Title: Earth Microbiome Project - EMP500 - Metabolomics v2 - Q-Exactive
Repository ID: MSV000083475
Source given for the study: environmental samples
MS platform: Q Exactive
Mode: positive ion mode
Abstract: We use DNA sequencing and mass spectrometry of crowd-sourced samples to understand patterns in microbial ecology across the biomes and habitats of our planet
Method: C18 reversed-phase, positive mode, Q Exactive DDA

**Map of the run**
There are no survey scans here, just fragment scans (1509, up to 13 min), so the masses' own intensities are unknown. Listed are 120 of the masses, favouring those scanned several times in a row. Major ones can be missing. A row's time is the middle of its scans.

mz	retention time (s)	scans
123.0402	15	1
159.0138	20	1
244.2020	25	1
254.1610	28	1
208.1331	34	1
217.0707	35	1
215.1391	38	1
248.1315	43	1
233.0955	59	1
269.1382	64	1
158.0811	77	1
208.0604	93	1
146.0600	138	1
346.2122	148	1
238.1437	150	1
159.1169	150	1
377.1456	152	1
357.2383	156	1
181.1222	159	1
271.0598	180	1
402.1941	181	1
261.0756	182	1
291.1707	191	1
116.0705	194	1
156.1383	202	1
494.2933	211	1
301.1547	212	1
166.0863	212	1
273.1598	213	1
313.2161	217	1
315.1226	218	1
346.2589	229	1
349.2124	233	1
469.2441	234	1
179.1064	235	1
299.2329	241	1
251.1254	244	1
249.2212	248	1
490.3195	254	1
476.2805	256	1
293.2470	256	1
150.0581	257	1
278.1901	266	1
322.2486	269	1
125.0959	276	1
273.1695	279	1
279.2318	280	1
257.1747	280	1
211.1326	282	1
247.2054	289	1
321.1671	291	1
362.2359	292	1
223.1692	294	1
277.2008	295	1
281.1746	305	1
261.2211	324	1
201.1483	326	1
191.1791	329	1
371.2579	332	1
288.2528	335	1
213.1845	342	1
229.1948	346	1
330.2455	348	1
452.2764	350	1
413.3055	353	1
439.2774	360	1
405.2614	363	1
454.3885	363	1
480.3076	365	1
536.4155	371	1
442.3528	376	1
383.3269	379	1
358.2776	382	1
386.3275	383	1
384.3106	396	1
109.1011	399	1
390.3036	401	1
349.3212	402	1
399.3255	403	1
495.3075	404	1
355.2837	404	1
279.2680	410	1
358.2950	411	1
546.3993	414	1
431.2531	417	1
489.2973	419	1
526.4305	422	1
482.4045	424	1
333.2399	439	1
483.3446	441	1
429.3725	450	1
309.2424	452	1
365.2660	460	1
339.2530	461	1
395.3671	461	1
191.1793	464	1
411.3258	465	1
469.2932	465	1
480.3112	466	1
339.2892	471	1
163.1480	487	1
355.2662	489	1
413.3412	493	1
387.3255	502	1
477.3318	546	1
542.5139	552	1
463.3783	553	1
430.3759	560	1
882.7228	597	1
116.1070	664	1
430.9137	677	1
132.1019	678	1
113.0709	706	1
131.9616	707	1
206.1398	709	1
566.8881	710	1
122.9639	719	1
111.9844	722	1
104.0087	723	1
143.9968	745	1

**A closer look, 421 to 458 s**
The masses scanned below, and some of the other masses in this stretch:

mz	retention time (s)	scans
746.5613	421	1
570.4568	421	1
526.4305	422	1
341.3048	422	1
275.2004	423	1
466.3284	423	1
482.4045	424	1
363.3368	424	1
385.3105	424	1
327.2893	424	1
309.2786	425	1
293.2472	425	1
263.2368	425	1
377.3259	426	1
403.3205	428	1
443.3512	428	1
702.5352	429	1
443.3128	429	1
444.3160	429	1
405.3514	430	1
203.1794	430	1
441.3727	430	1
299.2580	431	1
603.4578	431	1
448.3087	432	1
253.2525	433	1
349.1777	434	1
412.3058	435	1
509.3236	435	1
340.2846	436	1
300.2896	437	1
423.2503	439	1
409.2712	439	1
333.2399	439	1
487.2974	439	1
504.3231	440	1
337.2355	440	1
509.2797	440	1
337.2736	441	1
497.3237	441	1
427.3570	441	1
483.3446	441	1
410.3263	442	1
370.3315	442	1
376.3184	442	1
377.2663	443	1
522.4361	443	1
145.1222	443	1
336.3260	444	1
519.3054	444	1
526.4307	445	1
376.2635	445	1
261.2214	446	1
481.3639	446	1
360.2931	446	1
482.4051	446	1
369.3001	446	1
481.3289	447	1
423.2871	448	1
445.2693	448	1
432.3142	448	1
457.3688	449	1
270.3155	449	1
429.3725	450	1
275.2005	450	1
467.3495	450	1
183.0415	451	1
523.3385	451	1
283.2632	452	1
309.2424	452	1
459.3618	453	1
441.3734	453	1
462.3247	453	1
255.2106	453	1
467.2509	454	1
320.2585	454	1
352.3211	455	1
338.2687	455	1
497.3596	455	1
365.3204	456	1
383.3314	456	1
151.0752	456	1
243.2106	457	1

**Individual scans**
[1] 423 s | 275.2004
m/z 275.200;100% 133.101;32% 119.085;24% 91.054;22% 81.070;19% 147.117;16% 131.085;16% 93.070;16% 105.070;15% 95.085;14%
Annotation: The ion is C18H27O2+. (p = 1.00). Likely class: Fatty Acyls.
Peaks:
81.070 = C6H9+
91.054 = C7H7+
93.070 = C7H9+
95.085 = C7H11+
105.070 = C8H9+
119.085 = C9H11+
131.085 = C10H11+
133.101 = C10H13+
147.117 = C11H15+
275.200 = precursor

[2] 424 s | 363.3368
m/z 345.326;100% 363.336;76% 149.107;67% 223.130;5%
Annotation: C23H43N2O+; most likely C23H42N2O as [M+H]+. No structure assigned. (p = 0.95).
Peaks:
149.107 = C9H13N2+
345.326 = C23H41N2+ (H2O lost)
363.336 = precursor

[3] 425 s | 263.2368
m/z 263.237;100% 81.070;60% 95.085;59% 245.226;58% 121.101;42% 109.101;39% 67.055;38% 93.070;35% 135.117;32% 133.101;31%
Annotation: The ion is C18H31O+. (p = 1.00). Likely class: Fatty Acyls.
Peaks:
67.055 = C5H7+
81.070 = C6H9+
93.070 = C7H9+
95.085 = C7H11+
109.101 = C8H13+
133.101 = C10H13+
135.117 = C10H15+
245.226 = C18H29+ (H2O lost)
263.237 = precursor

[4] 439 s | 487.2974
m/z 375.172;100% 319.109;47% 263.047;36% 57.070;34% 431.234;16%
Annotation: Tentatively CC(C)(C)c1cc2c(c(C(C)(C)C)c1)OP(=O)(O)Oc1c(cc(C(C)(C)C)cc1C(C)(C)C)C2 (C29H43O4P, [M+H]+). (p = 0.53).
Structure candidates for C29H43O4P [M+H]+, most likely first:
CC(C)(C)c1cc2c(c(C(C)(C)C)c1)OP(=O)(O)Oc1c(cc(C(C)(C)C)cc1C(C)(C)C)C2 0.53
CC(C)(C)c1ccc2c(C(C)(C)C)c1Cc1c(C(C)(C)C)ccc(c1C(C)(C)C)OP(=O)(O)O2 0.04
COP1(=O)Oc2c(cc(C(C)(C)C)cc2C(C)(C)C)-c2cc(C(C)(C)C)cc(C(C)(C)C)c2O1 0.04
CC(C)(C)c1cc2c(c(C(C)(C)C)c1)Cc1c(cc(C(C)(C)C)cc1C(C)(C)C)OP(=O)(O)O2 0.04
something else 0.35
Peaks:
57.070 = C4H9+
263.047 = C13H12O4P+
319.109 = C17H20O4P+
375.172 = C21H28O4P+
431.234 = C25H36O4P+ (C4H8 lost)

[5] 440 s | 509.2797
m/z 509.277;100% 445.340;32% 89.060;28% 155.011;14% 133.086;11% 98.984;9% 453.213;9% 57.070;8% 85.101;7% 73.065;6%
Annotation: Appears at about the same time as scan 4, and the two masses fit one molecule, C29H43O4P, as [M+H]+ there and [M+Na]+ here. The ion is then C29H43NaO4P+.

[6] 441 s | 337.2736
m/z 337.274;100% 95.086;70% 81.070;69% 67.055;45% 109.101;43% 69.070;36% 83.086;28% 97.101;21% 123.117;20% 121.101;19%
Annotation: Probably MG 18:2, C21H38O4, as [M+H-H2O]+. (p = 0.70).
Peaks:
67.055 = C5H7+
69.070 = C5H9+
81.070 = C6H9+
83.086 = C6H11+
95.086 = C7H11+
97.101 = C7H13+
109.101 = C8H13+
123.117 = C9H15+
337.274 = precursor

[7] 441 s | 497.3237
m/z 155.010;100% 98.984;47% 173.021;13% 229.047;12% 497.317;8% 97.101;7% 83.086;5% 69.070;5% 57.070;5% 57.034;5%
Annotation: [M+H]+ of LPG O-18:1, C24H49O8P. (p = 0.95).
Peaks:
57.034 = C3H5O+
57.070 = C4H9+
69.070 = C5H9+
83.086 = C6H11+
97.101 = C7H13+
98.984 = H4O4P+
155.010 = C3H8O5P+
173.021 = C3H10O6P+
229.047 = C6H14O7P+

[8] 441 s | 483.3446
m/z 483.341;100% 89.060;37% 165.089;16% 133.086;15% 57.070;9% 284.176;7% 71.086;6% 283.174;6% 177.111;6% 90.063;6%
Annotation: Best ion formula, uncertain: C29H48NaO4+. Another ion of the same compound would help confirm this. (p = 0.69).
Peaks:
57.070 = C4H9+
71.086 = C5H11+
165.089 = C8H14NaO2+
483.341 = precursor

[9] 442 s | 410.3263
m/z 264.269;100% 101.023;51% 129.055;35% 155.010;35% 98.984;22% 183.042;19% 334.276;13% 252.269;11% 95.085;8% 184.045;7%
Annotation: The ion is C24H44NO4+. (p = 0.95).
Peaks:
95.085 = C7H11+
101.023 = C4H5O3+
129.055 = C6H9O3+
252.269 = C17H34N+
264.269 = C18H34N+

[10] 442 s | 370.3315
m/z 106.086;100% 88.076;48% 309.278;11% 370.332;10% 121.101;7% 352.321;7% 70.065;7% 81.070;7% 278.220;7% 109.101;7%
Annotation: Tentative: FA 18:1 amide of diethanolamine (C22H43NO3, [M+H]+).
Peaks:
70.065 = C4H8N+
88.076 = C4H10NO+
106.086 = C4H12NO2+
309.278 = C20H37O2+ (C2H7NO lost)
352.321 = C22H42NO2+ (H2O lost)
370.332 = precursor

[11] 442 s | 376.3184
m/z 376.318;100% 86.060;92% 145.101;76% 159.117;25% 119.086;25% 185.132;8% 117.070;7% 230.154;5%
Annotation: By mass alone: 159.117 C12H15+, 145.101 C11H13+, 119.086 C9H11+, 117.070 C9H9+, 86.060 C4H8NO+.

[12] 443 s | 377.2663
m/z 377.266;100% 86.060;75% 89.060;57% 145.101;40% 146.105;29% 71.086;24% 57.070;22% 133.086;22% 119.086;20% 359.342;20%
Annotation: The ion is C21H38NaO4+. Another ion of the same compound would help confirm this. (p = 0.98).
Peaks:
57.070 = C4H9+
71.086 = C5H11+
119.086 = C9H11+
145.101 = C11H13+
377.266 = precursor

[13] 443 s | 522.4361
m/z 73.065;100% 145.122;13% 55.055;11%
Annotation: Best ion formula, uncertain: C28H60NO7+. Another ion of the same compound would help confirm this. (p = 0.75).
Peaks:
55.055 = C4H7+
73.065 = C4H9O+
145.122 = C8H17O2+

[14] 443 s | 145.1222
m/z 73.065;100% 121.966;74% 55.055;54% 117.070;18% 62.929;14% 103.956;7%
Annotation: The ion is C8H17O2+. (p = 0.94).
Peaks:
55.055 = C4H7+ (C4H10O2 lost)
73.065 = C4H9O+ (C4H8O lost)

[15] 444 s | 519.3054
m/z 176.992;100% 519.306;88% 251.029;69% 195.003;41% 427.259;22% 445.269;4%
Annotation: Appears at about the same time as scan 7, and together they fit one molecule, C24H49O8P, as [M+H]+ there and [M+Na]+ here. A weak lead: LPG O-18:1, C24H49O8P, [M+Na]+. (p = 0.53).
Peaks:
176.992 = C3H7NaO5P+
195.003 = C3H9NaO6P+
251.029 = C6H13NaO7P+
445.269 = C21H43NaO6P+ (C3H6O2 lost)
519.306 = precursor

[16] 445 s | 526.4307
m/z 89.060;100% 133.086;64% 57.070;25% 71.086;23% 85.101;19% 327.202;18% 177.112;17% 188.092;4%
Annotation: Likely CCCCCCCCCCCCCOCCOCCOCCOCCOCCOCCOCCO or a close isomer (C27H56O8, [M+NH4]+). (p = 0.70).
Peaks:
57.070 = C4H9+
71.086 = C5H11+
85.101 = C6H13+
188.092 = C8H14NO4+

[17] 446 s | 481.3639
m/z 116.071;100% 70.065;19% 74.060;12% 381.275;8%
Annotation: Candidate ion formulas, none certain: C27H49N2O5+, score 0.72. Under C27H49N2O5+: assigned ions: 381.275 C21H37N2O4+, 116.071 C5H10NO2+, 74.060 C3H8NO+, 70.065 C4H8N+.

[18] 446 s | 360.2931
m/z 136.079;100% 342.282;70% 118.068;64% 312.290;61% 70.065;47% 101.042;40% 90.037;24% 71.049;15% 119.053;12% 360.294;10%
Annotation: C20H42NO2S+; most likely C20H41NO2S as [M+H]+. No structure assigned. (p = 0.99).
Peaks:
70.065 = C4H8N+
71.049 = C4H7O+
90.037 = C3H8NS+
101.042 = C5H9S+
118.068 = C5H12NS+
119.053 = C5H11OS+
136.079 = C5H14NOS+
312.290 = C19H38NO2+ (CH4S lost)
342.282 = C20H40NOS+ (H2O lost)
360.294 = precursor

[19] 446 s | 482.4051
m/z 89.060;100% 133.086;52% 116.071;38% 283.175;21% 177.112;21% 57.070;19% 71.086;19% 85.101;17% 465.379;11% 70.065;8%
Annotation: The ion is C25H56NO7+. A better scan would help confirm this. (p = 0.97).
Peaks:
57.070 = C4H9+
71.086 = C5H11+
85.101 = C6H13+
283.175 = C12H27O7+
465.379 = C25H53O7+ (NH3 lost)

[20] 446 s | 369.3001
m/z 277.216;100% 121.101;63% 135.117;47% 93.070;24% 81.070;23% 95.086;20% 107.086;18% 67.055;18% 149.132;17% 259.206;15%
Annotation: C22H41O4+; most likely C22H40O4 as [M+H]+. No structure assigned. (p = 0.71).
Structure candidates for C22H40O4 [M+H]+, most likely first:
diethyl (Z)-octadec-9-enedioate, CCOC(=O)CCCCCCCC=CCCCCCCCC(=O)OCC 0.29
something else 0.71
Peaks:
67.055 = C5H7+
81.070 = C6H9+
93.070 = C7H9+
95.086 = C7H11+
107.086 = C8H11+
135.117 = C10H15+
149.132 = C11H17+

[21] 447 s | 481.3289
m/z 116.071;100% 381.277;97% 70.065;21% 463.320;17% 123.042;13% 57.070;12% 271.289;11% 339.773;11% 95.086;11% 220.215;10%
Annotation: Neutral losses: H2O to 463.320. By mass alone: 116.071 C5H10NO2+, 95.086 C7H11+, 70.065 C4H8N+, 57.070 C4H9+. Commonly read as 70.065 (proline immonium), though other structures fit.

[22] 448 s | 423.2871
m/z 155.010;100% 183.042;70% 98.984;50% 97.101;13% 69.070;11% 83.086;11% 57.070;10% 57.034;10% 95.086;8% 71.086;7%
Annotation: Probably LPA O-18:1, C21H43O6P, as [M+H]+. (p = 0.75).
Peaks:
57.034 = C3H5O+
57.070 = C4H9+
69.070 = C5H9+
71.086 = C5H11+
83.086 = C6H11+
95.086 = C7H11+
97.101 = C7H13+
98.984 = H4O4P+
155.010 = C3H8O5P+
183.042 = C5H12O5P+

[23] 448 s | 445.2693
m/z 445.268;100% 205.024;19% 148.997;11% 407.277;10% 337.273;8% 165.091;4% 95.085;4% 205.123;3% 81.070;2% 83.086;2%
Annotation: Comes out with scan 22, and together they fit one molecule, C21H43O6P, as [M+H]+ there and [M+Na]+ here. So this ion is probably C21H43NaO6P+.
Structure candidates for C21H43O6P [M+Na]+, most likely first:
CCCCCCCCCCCCCCCC1OCC(COP(=O)(O)OCC)O1 (in silico) 0.11
CCCCCCCCCCCCCCCC1OCC(COP(=O)(OC)OC)O1 0.09
CCCCCCCCCCCCCCC=COCC(O)COP(=O)(O)OCC (in silico) 0.04
something else 0.76
Peaks:
81.070 = C6H9+
83.086 = C6H11+
95.085 = C7H11+
148.997 = C2H7NaO4P+
165.091 = C10H13O2+
205.024 = C5H11NaO5P+
205.123 = C13H17O2+
337.273 = C21H37O3+
445.268 = precursor

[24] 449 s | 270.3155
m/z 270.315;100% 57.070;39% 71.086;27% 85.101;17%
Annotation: The ion is C18H40N+. (p = 1.00). Likely class: Organonitrogen compounds.
Peaks:
57.070 = C4H9+
71.086 = C5H11+
85.101 = C6H13+
270.315 = precursor

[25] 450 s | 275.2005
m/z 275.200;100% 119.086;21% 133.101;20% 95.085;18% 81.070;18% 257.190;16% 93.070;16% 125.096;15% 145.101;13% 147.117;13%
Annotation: The ion is C18H27O2+. (p = 1.00).
Peaks:
81.070 = C6H9+
93.070 = C7H9+
95.085 = C7H11+
119.086 = C9H11+
125.096 = C8H13O+
133.101 = C10H13+
145.101 = C11H13+
147.117 = C11H15+
257.190 = C18H25O+ (H2O lost)
275.200 = precursor

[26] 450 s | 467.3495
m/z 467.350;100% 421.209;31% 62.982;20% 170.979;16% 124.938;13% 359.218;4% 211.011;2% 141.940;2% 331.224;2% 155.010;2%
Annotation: The ion is C29H48NaO3+. Another ion of the same compound would help confirm this.

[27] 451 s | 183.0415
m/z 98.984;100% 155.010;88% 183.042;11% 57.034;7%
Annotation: C5H12O5P+; most likely C5H11O5P as [M+H]+. No structure assigned. (p = 0.88).
Structure candidates for C5H11O5P [M+H]+, most likely first:
ethyl oxiran-2-ylmethyl hydrogen phosphate, CCOP(=O)(O)OCC1CO1 0.30
CCOP1(=O)OCC(CO)O1 (in silico) 0.10
CCOP1(=O)OCC(O)CO1 (in silico) 0.03
something else 0.57
Peaks:
57.034 = C3H5O+
98.984 = H4O4P+ (C5H8O lost)
155.010 = C3H8O5P+ (C2H4 lost)
183.042 = precursor

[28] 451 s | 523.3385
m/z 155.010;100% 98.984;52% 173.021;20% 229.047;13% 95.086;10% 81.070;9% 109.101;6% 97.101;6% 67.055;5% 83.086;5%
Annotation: Best ion formula, uncertain: C26H52O8P+. (p = 0.74).
Peaks:
67.055 = C5H7+
81.070 = C6H9+
83.086 = C6H11+
95.086 = C7H11+
97.101 = C7H13+
98.984 = H4O4P+
109.101 = C8H13+
155.010 = C3H8O5P+
173.021 = C3H10O6P+
229.047 = C6H14O7P+

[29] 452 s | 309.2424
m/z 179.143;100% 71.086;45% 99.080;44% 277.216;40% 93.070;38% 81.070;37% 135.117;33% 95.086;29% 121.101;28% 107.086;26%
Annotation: A weak lead: FA 18:3;O methyl ester, C19H32O3, [M+H]+. (p = 0.65).
Peaks:
71.086 = C5H11+
81.070 = C6H9+
93.070 = C7H9+
95.086 = C7H11+
99.080 = C6H11O+
107.086 = C8H11+
135.117 = C10H15+
179.143 = C12H19O+
277.216 = C18H29O2+ (CH4O lost)

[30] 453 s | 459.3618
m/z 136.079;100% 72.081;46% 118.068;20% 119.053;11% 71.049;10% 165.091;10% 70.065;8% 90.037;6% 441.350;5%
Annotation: By mass alone: 165.091 C10H13O2+, 72.081 C4H10N+, 71.049 C4H7O+, 70.065 C4H8N+. Candidate ion formulas, none certain: C25H51N2O3S+, score 0.19.

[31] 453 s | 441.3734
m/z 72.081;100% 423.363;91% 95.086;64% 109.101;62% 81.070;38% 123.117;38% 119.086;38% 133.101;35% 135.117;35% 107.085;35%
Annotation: Neutral losses: H2O to 423.363. By mass alone: 135.117 C10H15+, 133.101 C10H13+, 123.117 C9H15+, 119.086 C9H11+, 109.101 C8H13+, 107.085 C8H11+, 95.086 C7H11+, 81.070 C6H9+, 72.081 C4H10N+.

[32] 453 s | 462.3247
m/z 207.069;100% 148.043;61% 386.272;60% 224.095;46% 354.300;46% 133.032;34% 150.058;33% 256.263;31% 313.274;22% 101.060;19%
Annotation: C24H48NO5S+; most likely C24H47NO5S as [M+H]+. No structure assigned. (p = 0.85). Likely class: Carboxylic acids and derivatives.
Structure candidates for C24H47NO5S [M+H]+, most likely first:
CCCCCCCCCCCCCCCC(=O)NC(CSCC(O)CO)C(=O)OCC (in silico) 0.21
something else 0.79
Peaks:
101.060 = C5H9O2+
133.032 = C5H9O2S+
148.043 = C5H10NO2S+
150.058 = C5H12NO2S+
207.069 = C8H15O4S+
224.095 = C8H18NO4S+
256.263 = C16H34NO+
313.274 = C19H37O3+
354.300 = C21H40NO3+
386.272 = C21H40NO3S+ (C3H8O2 lost)

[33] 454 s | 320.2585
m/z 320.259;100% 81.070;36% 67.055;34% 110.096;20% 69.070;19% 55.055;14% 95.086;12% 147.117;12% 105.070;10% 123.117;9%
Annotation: The ion is C20H34NO2+. (p = 0.99).
Peaks:
55.055 = C4H7+
67.055 = C5H7+
69.070 = C5H9+
81.070 = C6H9+
95.086 = C7H11+
105.070 = C8H9+
110.096 = C7H12N+
123.117 = C9H15+
147.117 = C11H15+
320.259 = precursor

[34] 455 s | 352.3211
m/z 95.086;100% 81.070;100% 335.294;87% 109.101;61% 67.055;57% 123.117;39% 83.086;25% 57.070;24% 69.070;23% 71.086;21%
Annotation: A weak lead: FA 22:3, C22H38O2, [M+NH4]+. (p = 0.54).
Peaks:
57.070 = C4H9+
67.055 = C5H7+
69.070 = C5H9+
71.086 = C5H11+
81.070 = C6H9+
83.086 = C6H11+
95.086 = C7H11+
109.101 = C8H13+
123.117 = C9H15+
335.294 = C22H39O2+ (NH3 lost)

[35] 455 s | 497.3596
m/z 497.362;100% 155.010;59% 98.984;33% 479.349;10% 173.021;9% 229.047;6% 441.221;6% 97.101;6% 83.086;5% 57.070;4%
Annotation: Best ion formula, uncertain: C25H54O7P+. (p = 0.67).
Structure candidates for C25H53O7P [M+H]+, most likely first:
CCCCCCCCCCCCCCCCCCCCC(O)COCC(O)COP(=O)(O)O (in silico) 0.11
CCCCCCCCCCCCCCCCCCCCC(O)COP(=O)(O)OCC(O)CO (in silico) 0.03
something else 0.86
Peaks:
57.070 = C4H9+
83.086 = C6H11+
97.101 = C7H13+
98.984 = H4O4P+
155.010 = C3H8O5P+
173.021 = C3H10O6P+
229.047 = C6H14O7P+
479.349 = C25H52O6P+ (H2O lost)
497.362 = precursor

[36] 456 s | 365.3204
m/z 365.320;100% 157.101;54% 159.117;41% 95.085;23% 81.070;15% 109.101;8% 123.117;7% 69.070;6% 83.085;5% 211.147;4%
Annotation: Best ion formula, uncertain: C27H41+. (p = 0.78).
Peaks:
69.070 = C5H9+
81.070 = C6H9+
83.085 = C6H11+
95.085 = C7H11+
109.101 = C8H13+
123.117 = C9H15+
157.101 = C12H13+
159.117 = C12H15+
211.147 = C16H19+
365.320 = precursor

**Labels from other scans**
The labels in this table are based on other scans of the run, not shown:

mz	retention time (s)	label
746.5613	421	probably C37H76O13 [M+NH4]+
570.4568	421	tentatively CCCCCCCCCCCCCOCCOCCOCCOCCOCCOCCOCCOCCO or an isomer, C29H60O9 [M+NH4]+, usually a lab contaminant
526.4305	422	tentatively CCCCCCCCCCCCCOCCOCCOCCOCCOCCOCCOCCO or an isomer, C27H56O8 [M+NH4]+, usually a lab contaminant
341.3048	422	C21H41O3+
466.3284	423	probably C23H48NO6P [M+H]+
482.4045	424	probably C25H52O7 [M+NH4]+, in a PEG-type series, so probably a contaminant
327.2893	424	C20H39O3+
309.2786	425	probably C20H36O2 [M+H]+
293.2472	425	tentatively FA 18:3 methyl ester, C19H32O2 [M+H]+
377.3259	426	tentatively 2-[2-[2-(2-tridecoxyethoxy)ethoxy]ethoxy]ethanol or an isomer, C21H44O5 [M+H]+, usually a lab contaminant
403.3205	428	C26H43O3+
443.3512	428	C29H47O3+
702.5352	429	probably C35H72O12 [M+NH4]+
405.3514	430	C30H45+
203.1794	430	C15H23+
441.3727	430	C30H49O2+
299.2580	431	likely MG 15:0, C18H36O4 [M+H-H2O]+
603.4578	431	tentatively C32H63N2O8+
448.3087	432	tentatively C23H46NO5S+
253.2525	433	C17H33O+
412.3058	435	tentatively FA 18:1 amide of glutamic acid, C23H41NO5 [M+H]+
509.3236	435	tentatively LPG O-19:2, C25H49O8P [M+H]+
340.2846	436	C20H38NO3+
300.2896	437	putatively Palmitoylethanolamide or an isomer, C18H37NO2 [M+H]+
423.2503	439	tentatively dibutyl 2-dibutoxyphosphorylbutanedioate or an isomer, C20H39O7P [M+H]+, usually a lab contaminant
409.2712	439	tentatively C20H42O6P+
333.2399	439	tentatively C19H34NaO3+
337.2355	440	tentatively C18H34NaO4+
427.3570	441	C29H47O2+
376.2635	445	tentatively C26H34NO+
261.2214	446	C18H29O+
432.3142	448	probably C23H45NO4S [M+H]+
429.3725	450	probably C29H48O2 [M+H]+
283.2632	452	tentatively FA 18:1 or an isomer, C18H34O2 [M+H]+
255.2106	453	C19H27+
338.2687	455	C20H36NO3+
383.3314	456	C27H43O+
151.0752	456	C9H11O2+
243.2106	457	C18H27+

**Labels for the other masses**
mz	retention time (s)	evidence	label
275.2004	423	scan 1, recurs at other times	C18H27O2+ (perhaps background, or a peak's tail)
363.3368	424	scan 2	probably C23H42N2O [M+H]+
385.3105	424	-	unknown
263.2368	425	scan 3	C18H31O+
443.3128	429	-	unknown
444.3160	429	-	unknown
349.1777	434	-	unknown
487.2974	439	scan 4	tentatively CC(C)(C)c1cc2c(c(C(C)(C)C)c1)OP(=O)(O)Oc1c(cc(C(C)(C)C)cc1C(C)(C)C)C2, C29H43O4P [M+H]+, usually a lab contaminant
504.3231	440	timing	probably [M+NH4]+ of the molecule that gives 487.2974 (C29H43O4P), usually a lab contaminant
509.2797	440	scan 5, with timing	probably [M+Na]+ of the molecule that gives 487.2974 (C29H43O4P), usually a lab contaminant
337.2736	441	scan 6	likely MG 18:2, C21H38O4 [M+H-H2O]+
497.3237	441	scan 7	LPG O-18:1, C24H49O8P [M+H]+
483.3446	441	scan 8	tentatively C29H48NaO4+
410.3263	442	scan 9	C24H44NO4+
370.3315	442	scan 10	tentatively FA 18:1 amide of diethanolamine or an isomer, C22H43NO3 [M+H]+, usually a lab contaminant
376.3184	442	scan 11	unknown
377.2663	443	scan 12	probably C21H38NaO4+
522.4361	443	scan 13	tentatively C28H60NO7+
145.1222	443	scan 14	C8H17O2+
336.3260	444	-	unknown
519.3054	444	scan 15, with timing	probably [M+Na]+ of the molecule that gives 497.3237 (LPG O-18:1)
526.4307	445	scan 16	likely CCCCCCCCCCCCCOCCOCCOCCOCCOCCOCCOCCO or an isomer, C27H56O8 [M+NH4]+, usually a lab contaminant
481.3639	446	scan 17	unknown
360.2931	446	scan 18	probably C20H41NO2S [M+H]+
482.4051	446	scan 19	probably C25H56NO7+, in a PEG-type series, so probably a contaminant
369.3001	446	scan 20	probably C22H40O4 [M+H]+
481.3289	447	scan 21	unknown
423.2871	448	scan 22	likely LPA O-18:1, C21H43O6P [M+H]+
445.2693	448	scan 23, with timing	probably [M+Na]+ of the molecule that gives 423.2871 (likely LPA O-18:1)
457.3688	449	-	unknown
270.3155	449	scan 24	C18H40N+
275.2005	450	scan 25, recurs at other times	C18H27O2+ (perhaps background, or a peak's tail)
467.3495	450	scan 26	probably C29H48NaO3+
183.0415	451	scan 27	probably C5H11O5P [M+H]+
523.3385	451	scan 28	tentatively C26H52O8P+
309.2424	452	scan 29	tentatively FA 18:3;O methyl ester, C19H32O3 [M+H]+
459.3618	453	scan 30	unknown
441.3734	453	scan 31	unknown
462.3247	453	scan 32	probably C24H47NO5S [M+H]+
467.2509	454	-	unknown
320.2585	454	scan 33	C20H34NO2+
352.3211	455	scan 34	tentatively FA 22:3, C22H38O2 [M+NH4]+
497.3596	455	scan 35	tentatively C25H54O7P+
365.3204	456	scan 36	tentatively C27H41+

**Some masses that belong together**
- At 439 s, 3 masses probably come from one molecule, tentatively CC(C)(C)c1cc2c(c(C(C)(C)C)c1)OP(=O)(O)Oc1c(cc(C(C)(C)C)cc1C(C)(C)C)C2 (C29H43O4P), usually a lab contaminant: 487.2974 [M+H]+, 509.2797 [M+Na]+ and 504.3231 [M+NH4]+.
- At 441 s, 2 masses probably come from one molecule, LPG O-18:1 (C24H49O8P): 497.3237 [M+H]+ and 519.3054 [M+Na]+.
- At 448 s, 2 masses probably come from one molecule, likely LPA O-18:1 (C21H43O6P): 423.2871 [M+H]+ and 445.2693 [M+Na]+.